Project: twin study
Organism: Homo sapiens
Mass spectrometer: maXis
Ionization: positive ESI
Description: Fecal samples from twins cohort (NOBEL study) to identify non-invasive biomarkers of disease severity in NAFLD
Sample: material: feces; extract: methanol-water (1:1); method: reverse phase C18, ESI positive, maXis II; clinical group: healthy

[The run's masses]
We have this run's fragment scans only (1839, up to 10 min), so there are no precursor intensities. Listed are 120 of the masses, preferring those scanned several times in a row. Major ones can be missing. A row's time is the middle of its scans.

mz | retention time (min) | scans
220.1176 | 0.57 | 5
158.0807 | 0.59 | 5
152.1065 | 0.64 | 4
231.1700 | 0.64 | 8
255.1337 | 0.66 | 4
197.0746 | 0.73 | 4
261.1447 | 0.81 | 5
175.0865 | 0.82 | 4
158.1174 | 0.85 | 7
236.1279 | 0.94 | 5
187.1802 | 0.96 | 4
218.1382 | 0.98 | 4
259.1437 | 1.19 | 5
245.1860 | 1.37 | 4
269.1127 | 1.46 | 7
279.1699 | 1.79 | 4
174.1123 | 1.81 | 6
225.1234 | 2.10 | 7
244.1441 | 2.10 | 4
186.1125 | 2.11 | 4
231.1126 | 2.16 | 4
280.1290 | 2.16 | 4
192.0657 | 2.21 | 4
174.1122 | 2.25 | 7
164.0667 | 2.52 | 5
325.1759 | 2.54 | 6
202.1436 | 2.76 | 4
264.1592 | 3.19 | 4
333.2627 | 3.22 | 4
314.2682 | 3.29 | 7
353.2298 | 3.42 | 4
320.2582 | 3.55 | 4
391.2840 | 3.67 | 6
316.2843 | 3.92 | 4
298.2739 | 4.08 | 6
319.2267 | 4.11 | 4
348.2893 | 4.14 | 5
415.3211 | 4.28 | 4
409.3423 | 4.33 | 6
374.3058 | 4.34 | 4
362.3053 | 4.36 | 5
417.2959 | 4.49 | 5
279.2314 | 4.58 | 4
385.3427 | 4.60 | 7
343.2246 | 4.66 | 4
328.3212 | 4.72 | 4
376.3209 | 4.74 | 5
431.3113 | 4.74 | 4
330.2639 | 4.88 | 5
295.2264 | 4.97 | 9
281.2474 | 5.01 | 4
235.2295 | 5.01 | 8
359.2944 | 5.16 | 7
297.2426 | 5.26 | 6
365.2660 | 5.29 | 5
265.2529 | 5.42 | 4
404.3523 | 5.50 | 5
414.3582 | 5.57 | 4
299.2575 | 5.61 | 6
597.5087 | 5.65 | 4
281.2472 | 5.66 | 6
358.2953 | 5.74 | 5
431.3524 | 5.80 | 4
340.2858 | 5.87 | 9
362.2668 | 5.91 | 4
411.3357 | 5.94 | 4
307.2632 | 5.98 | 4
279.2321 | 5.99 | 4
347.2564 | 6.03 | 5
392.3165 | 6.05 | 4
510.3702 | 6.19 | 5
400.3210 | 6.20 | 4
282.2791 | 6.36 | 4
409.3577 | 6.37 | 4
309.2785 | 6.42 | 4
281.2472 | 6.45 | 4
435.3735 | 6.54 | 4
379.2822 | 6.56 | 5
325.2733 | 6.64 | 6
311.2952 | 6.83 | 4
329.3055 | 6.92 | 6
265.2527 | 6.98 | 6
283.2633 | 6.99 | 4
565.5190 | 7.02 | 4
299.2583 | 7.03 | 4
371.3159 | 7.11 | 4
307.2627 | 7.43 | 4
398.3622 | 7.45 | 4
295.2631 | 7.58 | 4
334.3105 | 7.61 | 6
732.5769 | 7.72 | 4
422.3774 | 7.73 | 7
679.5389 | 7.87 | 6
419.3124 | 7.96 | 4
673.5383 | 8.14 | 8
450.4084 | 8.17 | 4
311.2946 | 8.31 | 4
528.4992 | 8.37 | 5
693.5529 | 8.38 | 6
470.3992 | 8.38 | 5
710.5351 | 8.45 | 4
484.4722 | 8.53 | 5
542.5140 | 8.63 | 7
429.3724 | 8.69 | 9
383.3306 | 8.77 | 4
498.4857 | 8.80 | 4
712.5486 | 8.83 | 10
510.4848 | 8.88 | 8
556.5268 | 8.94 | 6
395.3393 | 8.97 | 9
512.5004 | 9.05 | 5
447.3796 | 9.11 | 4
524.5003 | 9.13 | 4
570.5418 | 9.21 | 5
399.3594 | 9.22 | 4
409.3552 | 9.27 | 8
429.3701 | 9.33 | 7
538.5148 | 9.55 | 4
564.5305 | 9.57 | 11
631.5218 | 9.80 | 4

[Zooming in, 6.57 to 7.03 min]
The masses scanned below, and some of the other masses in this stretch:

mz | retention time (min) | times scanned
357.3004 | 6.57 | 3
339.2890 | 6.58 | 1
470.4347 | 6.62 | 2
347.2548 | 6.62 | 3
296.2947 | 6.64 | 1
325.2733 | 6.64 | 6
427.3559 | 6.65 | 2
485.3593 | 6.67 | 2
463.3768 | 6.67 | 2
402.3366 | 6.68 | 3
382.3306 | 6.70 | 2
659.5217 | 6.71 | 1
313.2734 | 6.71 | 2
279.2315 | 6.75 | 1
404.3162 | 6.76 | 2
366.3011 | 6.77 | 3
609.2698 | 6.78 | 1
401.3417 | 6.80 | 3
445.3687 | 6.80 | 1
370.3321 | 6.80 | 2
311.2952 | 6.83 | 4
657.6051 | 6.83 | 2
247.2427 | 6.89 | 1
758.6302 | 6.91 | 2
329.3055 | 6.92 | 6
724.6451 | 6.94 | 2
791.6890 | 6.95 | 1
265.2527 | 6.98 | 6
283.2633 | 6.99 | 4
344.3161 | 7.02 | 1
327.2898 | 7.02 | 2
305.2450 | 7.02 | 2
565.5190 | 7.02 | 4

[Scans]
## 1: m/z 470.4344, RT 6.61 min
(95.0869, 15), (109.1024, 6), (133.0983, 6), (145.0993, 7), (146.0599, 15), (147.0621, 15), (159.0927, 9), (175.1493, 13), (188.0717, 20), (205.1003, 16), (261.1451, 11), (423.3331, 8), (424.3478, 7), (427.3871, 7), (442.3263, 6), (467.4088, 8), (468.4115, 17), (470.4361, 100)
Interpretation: No confident formula. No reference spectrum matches.

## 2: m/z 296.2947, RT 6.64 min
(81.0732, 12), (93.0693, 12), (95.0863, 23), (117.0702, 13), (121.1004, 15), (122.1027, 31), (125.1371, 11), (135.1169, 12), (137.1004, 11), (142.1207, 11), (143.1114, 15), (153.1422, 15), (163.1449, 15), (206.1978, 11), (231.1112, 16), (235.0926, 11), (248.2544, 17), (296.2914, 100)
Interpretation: Fragments with one fitting formula: 95.0863 C7H11+, 93.0693 C7H9+. No confident formula. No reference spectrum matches.

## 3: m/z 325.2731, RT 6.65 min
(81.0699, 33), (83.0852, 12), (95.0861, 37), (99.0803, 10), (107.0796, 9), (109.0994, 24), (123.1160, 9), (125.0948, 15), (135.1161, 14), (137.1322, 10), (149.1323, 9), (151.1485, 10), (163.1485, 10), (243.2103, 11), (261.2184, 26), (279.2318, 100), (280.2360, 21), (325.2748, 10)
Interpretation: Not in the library, but it fragments like FA 18:2;O offset by +28.0313 = +C2H4. Ion C20H37O3+, neutral C20H36O3. Treat the relationship as a lead only.
Annotated peaks:
81.0699: C6H9+
83.0852: C6H11+
95.0861: C7H11+
99.0803: C6H11O+
123.1160: C9H15+
135.1161: C10H15+
137.1322: C10H17+
149.1323: C11H17+
151.1485: C11H19+
163.1485: C12H19+
243.2103: C18H27+
279.2318: C18H31O2+ (loss of C2H6O)
325.2748: precursor

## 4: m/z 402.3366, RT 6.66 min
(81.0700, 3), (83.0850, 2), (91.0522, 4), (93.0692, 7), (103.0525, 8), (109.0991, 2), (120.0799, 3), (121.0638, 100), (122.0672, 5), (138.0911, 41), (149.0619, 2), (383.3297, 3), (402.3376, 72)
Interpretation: Ion C26H44NO2+, likely [M+H]+ of C26H43NO2; structure open. (p = 0.91). Likely class: Phenols.
Annotated peaks:
93.0692: C7H9+
121.0638: C8H9O+
138.0911: C8H12NO+
402.3376: precursor

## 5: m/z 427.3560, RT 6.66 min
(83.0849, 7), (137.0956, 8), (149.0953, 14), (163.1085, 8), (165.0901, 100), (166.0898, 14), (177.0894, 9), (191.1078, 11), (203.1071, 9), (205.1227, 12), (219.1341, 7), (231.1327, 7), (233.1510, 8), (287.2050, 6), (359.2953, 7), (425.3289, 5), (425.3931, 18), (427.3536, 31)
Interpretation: Ion C29H47O2+, likely [M+H]+ of C29H46O2; structure open. (p = 0.90). Likely class: Prenol lipids.
Ranked candidates for C29H46O2 [M+H]+:
39% CC(C)=CCCC(C)=CCCC(C)CCCC1(C)CCc2c(C)c(O)c(C)c(C)c2O1
4% Cc1c(C)c2c(c(C)c1O)CCC(C)(CCCC(C)CC=CC(C)C=CCC(C)C)O2
3% CC(C)=CCCC(C)CCCC(C)=CCCC1(C)CCc2c(C)c(O)c(C)c(C)c2O1 (in silico)
3% C=CC(C(C)CCC=C(C)CCCC(C)C)C1(C)CCc2c(C)c(O)c(C)c(C)c2O1
51% other
Annotated peaks:
83.0849: C6H11+
137.0956: C9H13O+
149.0953: C10H13O+
165.0901: C10H13O2+
177.0894: C11H13O2+
203.1071: C13H15O2+
205.1227: C13H17O2+
359.2953: C24H39O2+ (loss of C5H8)
427.3536: precursor

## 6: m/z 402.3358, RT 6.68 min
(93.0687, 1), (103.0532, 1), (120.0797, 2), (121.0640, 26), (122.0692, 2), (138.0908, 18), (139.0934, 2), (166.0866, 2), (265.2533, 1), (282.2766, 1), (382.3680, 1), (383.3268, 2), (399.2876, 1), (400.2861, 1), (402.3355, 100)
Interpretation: Ion C26H44NO2+, likely [M+H]+ of C26H43NO2; structure open. (p = 0.91). Likely class: Phenols.
Annotated peaks:
103.0532: C8H7+
120.0797: C8H10N+
121.0640: C8H9O+
138.0908: C8H12NO+
166.0866: C9H12NO2+

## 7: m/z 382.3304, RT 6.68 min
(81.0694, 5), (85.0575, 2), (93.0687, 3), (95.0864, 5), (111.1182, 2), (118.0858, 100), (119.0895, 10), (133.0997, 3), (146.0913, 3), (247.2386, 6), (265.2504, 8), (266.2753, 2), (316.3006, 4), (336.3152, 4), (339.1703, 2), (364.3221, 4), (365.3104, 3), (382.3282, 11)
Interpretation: A weak lead: FA 18:1 amide of norvaline, C23H43NO3, [M+H]+. (p = 0.58).
Annotated peaks:
81.0694: C6H9+
95.0864: C7H11+
118.0858: C5H12NO2+
265.2504: C18H33O+
316.3006: C22H38N+
364.3221: C23H42NO2+ (loss of H2O)
382.3282: precursor

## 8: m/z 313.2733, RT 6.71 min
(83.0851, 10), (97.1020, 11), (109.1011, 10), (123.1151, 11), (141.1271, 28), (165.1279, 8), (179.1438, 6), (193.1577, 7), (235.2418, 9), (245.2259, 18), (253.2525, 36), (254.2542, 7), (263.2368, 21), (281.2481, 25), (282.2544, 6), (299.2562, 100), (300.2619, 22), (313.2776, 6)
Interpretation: Ion C19H37O3+, likely [M+H]+ of C19H36O3; structure open. (p = 0.93). Likely class: Fatty Acyls.
Annotated peaks:
83.0851: C6H11+
97.1020: C7H13+
109.1011: C8H13+
141.1271: C9H17O+
165.1279: C11H17O+
235.2418: C17H31+ (loss of C2H6O3)
245.2259: C18H29+
253.2525: C17H33O+ (loss of C2H4O2)
263.2368: C18H31O+
281.2481: C18H33O2+ (loss of CH4O)
299.2562: C18H35O3+ (loss of CH2)

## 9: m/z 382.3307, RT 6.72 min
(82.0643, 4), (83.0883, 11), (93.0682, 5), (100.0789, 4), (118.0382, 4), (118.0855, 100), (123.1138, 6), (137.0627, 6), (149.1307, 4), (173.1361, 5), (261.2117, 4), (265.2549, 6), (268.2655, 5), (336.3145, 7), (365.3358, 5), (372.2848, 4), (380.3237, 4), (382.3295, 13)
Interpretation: Ion C23H44NO3+, likely [M+H]+ of C23H43NO3; structure open. (p = 0.98). Likely class: Carboxylic acids and derivatives.
Annotated peaks:
118.0855: C5H12NO2+
382.3295: precursor

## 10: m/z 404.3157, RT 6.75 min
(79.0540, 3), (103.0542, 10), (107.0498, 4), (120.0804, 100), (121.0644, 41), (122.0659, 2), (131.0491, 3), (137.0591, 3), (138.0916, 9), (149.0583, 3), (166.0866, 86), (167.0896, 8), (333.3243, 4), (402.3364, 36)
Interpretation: Tentatively Phe-C16:0, CCCCCCCCCCCCCCCC(=O)NC(Cc1ccccc1)C(=O)O or a related isomer (C25H41NO3, [M+H]+). (p = 0.60). Likely class: Carboxylic acids and derivatives.
Annotated peaks:
103.0542: C8H7+
107.0498: C7H7O+
120.0804: C8H10N+
121.0644: C8H9O+
138.0916: C8H12NO+
166.0866: C9H12NO2+

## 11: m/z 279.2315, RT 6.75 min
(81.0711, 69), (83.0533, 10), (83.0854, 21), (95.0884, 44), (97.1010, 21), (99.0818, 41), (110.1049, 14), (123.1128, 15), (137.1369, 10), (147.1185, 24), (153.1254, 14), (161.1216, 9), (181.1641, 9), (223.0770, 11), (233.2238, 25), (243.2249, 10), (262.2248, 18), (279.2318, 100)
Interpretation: Best ion formula, uncertain: C18H31O2+. Possibly formed in the source.

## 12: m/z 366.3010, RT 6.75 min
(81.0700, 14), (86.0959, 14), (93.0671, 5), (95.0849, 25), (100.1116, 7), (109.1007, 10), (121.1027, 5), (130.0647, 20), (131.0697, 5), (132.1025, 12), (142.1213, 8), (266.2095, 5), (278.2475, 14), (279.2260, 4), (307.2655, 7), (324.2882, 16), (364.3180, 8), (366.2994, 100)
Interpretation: Best ion formula, uncertain: C22H40NO3+. (p = 0.87).
Ranked candidates for C22H36O3 [M+NH4]+:
6% incensole acetate, CC(=O)OC1CCC(C)=CCCC(C)=CCC2(C(C)C)CCC1(C)O2
94% other
Annotated peaks:
81.0700: C6H9+
86.0959: C5H12N+
95.0849: C7H11+
100.1116: C6H14N+
109.1007: C8H13+
130.0647: C9H8N+
132.1025: C6H14NO2+
142.1213: C8H16NO+
266.2095: C16H28NO2+
278.2475: C18H32NO+ (loss of C4H8O2)
324.2882: C20H38NO2+ (loss of C2H2O)
366.2994: precursor

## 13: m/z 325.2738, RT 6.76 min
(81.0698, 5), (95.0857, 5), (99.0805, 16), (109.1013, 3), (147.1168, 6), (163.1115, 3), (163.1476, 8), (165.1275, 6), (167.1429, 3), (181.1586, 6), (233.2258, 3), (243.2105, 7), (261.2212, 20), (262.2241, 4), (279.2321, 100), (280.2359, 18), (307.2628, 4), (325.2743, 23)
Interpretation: The ion is C20H37O3+. (p = 1.00). Likely class: Fatty Acyls.
Annotated peaks:
81.0698: C6H9+
95.0857: C7H11+
99.0805: C6H11O+
147.1168: C11H15+
163.1476: C12H19+
165.1275: C11H17O+
181.1586: C12H21O+
243.2105: C18H27+
261.2212: C18H29O+
279.2321: C18H31O2+ (loss of C2H6O)
325.2743: precursor

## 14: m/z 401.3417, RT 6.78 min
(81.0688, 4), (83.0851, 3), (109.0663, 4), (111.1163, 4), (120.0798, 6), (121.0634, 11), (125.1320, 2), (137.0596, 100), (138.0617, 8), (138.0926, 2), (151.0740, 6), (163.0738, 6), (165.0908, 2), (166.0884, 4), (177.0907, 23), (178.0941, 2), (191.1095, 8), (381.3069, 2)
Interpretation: The ion is C27H45O2+. (p = 0.99). Likely class: Prenol lipids.
Annotated peaks:
81.0688: C6H9+
111.1163: C8H15+
121.0634: C8H9O+
137.0596: C8H9O2+
151.0740: C9H11O2+
163.0738: C10H11O2+
177.0907: C11H13O2+

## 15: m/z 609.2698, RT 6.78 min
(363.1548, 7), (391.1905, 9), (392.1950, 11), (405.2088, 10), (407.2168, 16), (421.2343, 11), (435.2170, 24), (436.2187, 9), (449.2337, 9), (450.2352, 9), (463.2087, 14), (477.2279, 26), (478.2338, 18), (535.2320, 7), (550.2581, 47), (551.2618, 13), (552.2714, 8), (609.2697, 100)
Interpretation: Best ion formula, uncertain: C35H37N4O6+. (p = 0.77). Likely class: Tetrapyrroles and derivatives.
Annotated peaks:
363.1548: C18H23N2O6+
392.1950: C23H26N3O3+
405.2088: C27H25N4+
450.2352: C26H32N3O4+
477.2279: C30H29N4O2+
535.2320: C32H31N4O4+ (loss of C3H6O2)
552.2714: C33H36N4O4+•
609.2697: precursor

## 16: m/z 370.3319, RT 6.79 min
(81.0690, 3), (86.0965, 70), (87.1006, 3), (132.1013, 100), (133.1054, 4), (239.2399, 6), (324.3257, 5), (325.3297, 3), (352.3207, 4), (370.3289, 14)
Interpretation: [M+H]+ of Leu-C16:0 (C22H43NO3); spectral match. CCCCCCCCCCCCCCCC(=O)NC(CC(C)C)C(=O)O Chain, branch and double-bond positions are not determined.
Annotated peaks:
81.0690: C6H9+
86.0965: C5H12N+
132.1013: C6H14NO2+
324.3257: C21H42NO+ (loss of CH2O2)
352.3207: C22H42NO2+ (loss of H2O)
370.3289: precursor

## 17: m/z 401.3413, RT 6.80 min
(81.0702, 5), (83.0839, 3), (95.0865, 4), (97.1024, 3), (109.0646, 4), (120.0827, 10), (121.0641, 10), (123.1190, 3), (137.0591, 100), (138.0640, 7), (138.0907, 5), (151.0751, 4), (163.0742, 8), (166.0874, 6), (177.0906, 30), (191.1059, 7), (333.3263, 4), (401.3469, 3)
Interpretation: The ion is C27H45O2+. (p = 0.99). Likely class: Prenol lipids.
Annotated peaks:
81.0702: C6H9+
109.0646: C7H9O+
121.0641: C8H9O+
137.0591: C8H9O2+
151.0751: C9H11O2+
163.0742: C10H11O2+
177.0906: C11H13O2+
191.1059: C12H15O2+

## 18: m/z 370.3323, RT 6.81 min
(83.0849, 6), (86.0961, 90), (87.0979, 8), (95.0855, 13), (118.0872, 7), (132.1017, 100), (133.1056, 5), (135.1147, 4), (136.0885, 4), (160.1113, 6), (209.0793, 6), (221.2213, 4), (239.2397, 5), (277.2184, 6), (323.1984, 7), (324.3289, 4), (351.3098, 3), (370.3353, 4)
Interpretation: Ion C22H44NO3+, likely [M+H]+ of C22H43NO3; structure open. (p = 0.94). Likely class: Carboxylic acids and derivatives.
Ranked candidates for C22H43NO3 [M+H]+:
38% Leu-C16:0, CCCCCCCCCCCCCCCC(=O)NC(CC(C)C)C(=O)O
15% N-Palmitoyl isoleucine, CCCCCCCCCCCCCCCC(=O)NC(C(=O)O)C(C)CC
47% other
Annotated peaks:
83.0849: C6H11+
86.0961: C5H12N+
95.0855: C7H11+
132.1017: C6H14NO2+
160.1113: C11H14N+

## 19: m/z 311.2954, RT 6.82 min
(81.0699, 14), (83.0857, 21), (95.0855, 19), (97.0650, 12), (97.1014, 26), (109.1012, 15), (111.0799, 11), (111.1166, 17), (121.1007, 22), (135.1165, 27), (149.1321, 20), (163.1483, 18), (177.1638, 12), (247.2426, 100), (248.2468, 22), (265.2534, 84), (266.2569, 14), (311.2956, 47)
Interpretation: [M+H]+ of FA 18:1 ethyl ester, C20H38O2; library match, given at the level the spectrum supports. (fatty acid ester).
Annotated peaks:
81.0699: C6H9+
83.0857: C6H11+
95.0855: C7H11+
97.0650: C6H9O+
97.1014: C7H13+
109.1012: C8H13+
111.0799: C7H11O+
111.1166: C8H15+
121.1007: C9H13+
135.1165: C10H15+
149.1321: C11H17+
163.1483: C12H19+
247.2426: C18H31+
265.2534: C18H33O+ (loss of C2H6O)
311.2956: precursor

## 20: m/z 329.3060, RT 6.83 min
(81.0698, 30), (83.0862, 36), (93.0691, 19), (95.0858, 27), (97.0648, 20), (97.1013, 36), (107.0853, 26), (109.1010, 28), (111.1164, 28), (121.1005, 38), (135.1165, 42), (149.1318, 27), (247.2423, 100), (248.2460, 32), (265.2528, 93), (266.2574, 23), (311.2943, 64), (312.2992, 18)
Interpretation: Ion C20H41O3+, likely [M+H]+ of C20H40O3; structure open. (p = 0.97). Likely class: Fatty Acyls.
Ranked candidates for C20H40O3 [M+H]+:
9% ethyl 12-hydroxyoctadecanoate, CCCCCCC(O)CCCCCCCCCCC(=O)OCC
7% ethyl 10-hydroxyoctadecanoate, CCCCCCCCC(O)CCCCCCCCC(=O)OCC
6% ethyl 9-hydroxyoctadecanoate, CCCCCCCCCC(O)CCCCCCCC(=O)OCC
78% other
Annotated peaks:
81.0698: C6H9+
83.0862: C6H11+
93.0691: C7H9+
95.0858: C7H11+
97.0648: C6H9O+
97.1013: C7H13+
107.0853: C8H11+
109.1010: C8H13+
111.1164: C8H15+
121.1005: C9H13+
135.1165: C10H15+
149.1318: C11H17+
247.2423: C18H31+
265.2528: C18H33O+
311.2943: C20H39O2+ (loss of H2O)

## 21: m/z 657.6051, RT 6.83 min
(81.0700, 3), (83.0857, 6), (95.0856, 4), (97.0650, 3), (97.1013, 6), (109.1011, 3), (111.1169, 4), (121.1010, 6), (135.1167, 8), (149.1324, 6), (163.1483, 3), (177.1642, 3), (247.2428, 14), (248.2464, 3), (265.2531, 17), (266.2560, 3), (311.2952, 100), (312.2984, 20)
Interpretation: The ion is C40H81O6+. (p = 0.99). Likely class: Fatty Acyls.
Annotated peaks:
83.0857: C6H11+
95.0856: C7H11+
97.1013: C7H13+
111.1169: C8H15+
121.1010: C9H13+
135.1167: C10H15+
149.1324: C11H17+
247.2428: C18H31+
265.2531: C18H33O+
311.2952: C20H39O2+

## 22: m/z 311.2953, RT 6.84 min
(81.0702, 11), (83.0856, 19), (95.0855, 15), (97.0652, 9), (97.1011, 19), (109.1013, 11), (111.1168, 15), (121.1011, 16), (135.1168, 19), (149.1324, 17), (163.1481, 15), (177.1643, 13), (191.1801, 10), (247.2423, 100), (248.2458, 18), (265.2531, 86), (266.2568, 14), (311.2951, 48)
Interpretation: [M+H]+ of FA 18:1 ethyl ester, C20H38O2; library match, given at the level the spectrum supports. The chain is known only by its carbons and double bonds. Belongs to fatty acid ester.
Annotated peaks:
81.0702: C6H9+
83.0856: C6H11+
95.0855: C7H11+
97.0652: C6H9O+
97.1011: C7H13+
109.1013: C8H13+
111.1168: C8H15+
121.1011: C9H13+
135.1168: C10H15+
149.1324: C11H17+
163.1481: C12H19+
247.2423: C18H31+
265.2531: C18H33O+ (loss of C2H6O)
311.2951: precursor

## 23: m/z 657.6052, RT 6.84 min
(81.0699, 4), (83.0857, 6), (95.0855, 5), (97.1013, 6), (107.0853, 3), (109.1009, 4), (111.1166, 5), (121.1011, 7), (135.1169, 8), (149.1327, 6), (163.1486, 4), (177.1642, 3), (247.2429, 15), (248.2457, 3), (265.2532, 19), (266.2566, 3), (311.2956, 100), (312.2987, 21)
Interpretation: The ion is C40H81O6+. (p = 0.99). Likely class: Fatty Acyls.
Annotated peaks:
83.0857: C6H11+
95.0855: C7H11+
97.1013: C7H13+
111.1166: C8H15+
121.1011: C9H13+
135.1169: C10H15+
149.1327: C11H17+
247.2429: C18H31+
265.2532: C18H33O+
311.2956: C20H39O2+

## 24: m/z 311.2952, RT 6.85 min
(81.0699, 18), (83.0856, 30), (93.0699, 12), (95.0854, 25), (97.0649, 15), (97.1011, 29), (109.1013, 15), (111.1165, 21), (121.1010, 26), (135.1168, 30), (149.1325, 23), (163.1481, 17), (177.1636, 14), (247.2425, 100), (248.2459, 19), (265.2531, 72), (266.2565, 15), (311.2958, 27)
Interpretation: FA 18:1 ethyl ester, C20H38O2, [M+H]+ (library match). The chain is known only by its carbons and double bonds. Compound class: fatty acid ester.
Annotated peaks:
81.0699: C6H9+
83.0856: C6H11+
93.0699: C7H9+
95.0854: C7H11+
97.0649: C6H9O+
97.1011: C7H13+
109.1013: C8H13+
111.1165: C8H15+
121.1010: C9H13+
135.1168: C10H15+
149.1325: C11H17+
163.1481: C12H19+
247.2425: C18H31+
265.2531: C18H33O+ (loss of C2H6O)
311.2958: precursor

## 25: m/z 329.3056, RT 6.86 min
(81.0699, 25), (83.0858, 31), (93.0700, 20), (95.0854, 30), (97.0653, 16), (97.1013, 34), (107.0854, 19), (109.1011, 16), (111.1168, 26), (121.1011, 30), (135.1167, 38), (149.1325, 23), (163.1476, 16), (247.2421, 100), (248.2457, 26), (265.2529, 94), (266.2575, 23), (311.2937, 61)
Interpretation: Ion C20H41O3+, likely [M+H]+ of C20H40O3; structure open. (p = 0.97). Likely class: Fatty Acyls.
Ranked candidates for C20H40O3 [M+H]+:
9% ethyl 12-hydroxyoctadecanoate, CCCCCCC(O)CCCCCCCCCCC(=O)OCC
7% ethyl 10-hydroxyoctadecanoate, CCCCCCCCC(O)CCCCCCCCC(=O)OCC
6% ethyl 9-hydroxyoctadecanoate, CCCCCCCCCC(O)CCCCCCCC(=O)OCC
78% other
Annotated peaks:
81.0699: C6H9+
83.0858: C6H11+
93.0700: C7H9+
95.0854: C7H11+
97.0653: C6H9O+
97.1013: C7H13+
107.0854: C8H11+
109.1011: C8H13+
111.1168: C8H15+
121.1011: C9H13+
135.1167: C10H15+
149.1325: C11H17+
163.1476: C12H19+
247.2421: C18H31+
265.2529: C18H33O+
311.2937: C20H39O2+ (loss of H2O)

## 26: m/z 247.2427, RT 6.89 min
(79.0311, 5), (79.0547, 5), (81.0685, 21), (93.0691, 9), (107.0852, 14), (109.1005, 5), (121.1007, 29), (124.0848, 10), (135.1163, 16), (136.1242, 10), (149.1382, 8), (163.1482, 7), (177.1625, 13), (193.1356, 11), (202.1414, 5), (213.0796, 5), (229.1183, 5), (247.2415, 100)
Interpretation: Best ion formula, uncertain: C18H31+. (p = 0.87).
Annotated peaks:
79.0547: C6H7+
93.0691: C7H9+
107.0852: C8H11+
109.1005: C8H13+
121.1007: C9H13+
135.1163: C10H15+
163.1482: C12H19+ (loss of C6H12)
177.1625: C13H21+ (loss of C5H10)
247.2415: precursor

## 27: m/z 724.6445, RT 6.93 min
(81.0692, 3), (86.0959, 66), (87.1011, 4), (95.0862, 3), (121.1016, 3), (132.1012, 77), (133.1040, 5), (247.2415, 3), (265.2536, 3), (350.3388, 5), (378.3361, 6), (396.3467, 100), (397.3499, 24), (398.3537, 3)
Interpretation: Candidate ion formulas, none certain: C44H86NO6+, score 0.83. Under C44H86NO6+: assigned ions: 396.3467 C24H46NO3+, 378.3361 C24H44NO2+, 350.3388 C23H44NO+. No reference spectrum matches.

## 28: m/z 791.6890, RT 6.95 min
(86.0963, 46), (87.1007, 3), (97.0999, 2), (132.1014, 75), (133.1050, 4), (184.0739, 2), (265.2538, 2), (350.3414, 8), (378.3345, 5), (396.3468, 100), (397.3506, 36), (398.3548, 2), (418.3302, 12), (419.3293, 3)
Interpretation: The ion is C48H91N2O6+. (p = 0.98). Likely class: Carboxylic acids and derivatives.
Annotated peaks:
86.0963: C5H12N+
132.1014: C6H14NO2+
350.3414: C23H44NO+
378.3345: C24H44NO2+
396.3468: C24H46NO3+
418.3302: C26H44NO3+

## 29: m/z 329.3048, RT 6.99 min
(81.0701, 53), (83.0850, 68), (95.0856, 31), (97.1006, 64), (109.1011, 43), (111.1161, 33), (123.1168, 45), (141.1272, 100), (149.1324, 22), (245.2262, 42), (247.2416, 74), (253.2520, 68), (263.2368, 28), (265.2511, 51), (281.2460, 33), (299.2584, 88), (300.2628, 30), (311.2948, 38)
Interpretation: Ion C20H41O3+, likely [M+H]+ of C20H40O3; structure open. (p = 0.90). Likely class: Fatty Acyls.
Annotated peaks:
81.0701: C6H9+
83.0850: C6H11+
95.0856: C7H11+
97.1006: C7H13+
109.1011: C8H13+
111.1161: C8H15+
123.1168: C9H15+
141.1272: C9H17O+
149.1324: C11H17+
245.2262: C18H29+
247.2416: C18H31+
253.2520: C17H33O+ (loss of C3H8O2)
263.2368: C18H31O+
265.2511: C18H33O+
281.2460: C18H33O2+
299.2584: C18H35O3+ (loss of C2H6)
311.2948: C20H39O2+ (loss of H2O)

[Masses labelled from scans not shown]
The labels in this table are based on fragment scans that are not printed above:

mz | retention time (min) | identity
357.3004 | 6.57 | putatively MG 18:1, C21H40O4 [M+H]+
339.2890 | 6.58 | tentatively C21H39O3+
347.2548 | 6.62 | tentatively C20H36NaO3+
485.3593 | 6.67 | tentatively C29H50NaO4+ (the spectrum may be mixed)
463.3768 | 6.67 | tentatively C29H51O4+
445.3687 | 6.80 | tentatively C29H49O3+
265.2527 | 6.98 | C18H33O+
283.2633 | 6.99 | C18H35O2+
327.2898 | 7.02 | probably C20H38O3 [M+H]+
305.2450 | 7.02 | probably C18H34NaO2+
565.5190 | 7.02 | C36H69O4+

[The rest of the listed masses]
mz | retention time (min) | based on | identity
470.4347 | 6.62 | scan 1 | not assigned
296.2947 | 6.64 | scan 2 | not assigned
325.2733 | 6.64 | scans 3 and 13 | C20H37O3+
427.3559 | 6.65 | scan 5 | probably C29H46O2 [M+H]+
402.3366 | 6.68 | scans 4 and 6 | probably C26H43NO2 [M+H]+
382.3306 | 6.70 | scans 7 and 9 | tentatively FA 18:1 amide of norvaline, C23H43NO3 [M+H]+
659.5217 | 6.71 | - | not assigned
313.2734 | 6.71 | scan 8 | probably C19H36O3 [M+H]+
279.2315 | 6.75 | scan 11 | tentatively C18H31O2+
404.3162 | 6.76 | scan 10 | tentatively Phe-C16:0 or an isomer, C25H41NO3 [M+H]+
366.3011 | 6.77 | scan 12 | tentatively C22H40NO3+
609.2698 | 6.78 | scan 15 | tentatively C35H37N4O6+
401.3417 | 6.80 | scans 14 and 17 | C27H45O2+
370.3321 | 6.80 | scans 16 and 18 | putatively Leu-C16:0 or an isomer, C22H43NO3 [M+H]+
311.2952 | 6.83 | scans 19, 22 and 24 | putatively FA 18:1 ethyl ester, C20H38O2 [M+H]+
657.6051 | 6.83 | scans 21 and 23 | C40H81O6+
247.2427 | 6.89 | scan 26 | tentatively C18H31+
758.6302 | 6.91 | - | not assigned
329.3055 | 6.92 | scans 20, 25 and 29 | probably C20H40O3 [M+H]+
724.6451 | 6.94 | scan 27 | not assigned
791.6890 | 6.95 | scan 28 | C48H91N2O6+
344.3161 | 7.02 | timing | probably [M+NH4]+ of the molecule that gives 327.2898 (C20H38O3)

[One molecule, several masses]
- At 7.02 min, 2 masses probably come from one molecule, C20H38O3: 327.2898 [M+H]+ and 344.3161 [M+NH4]+.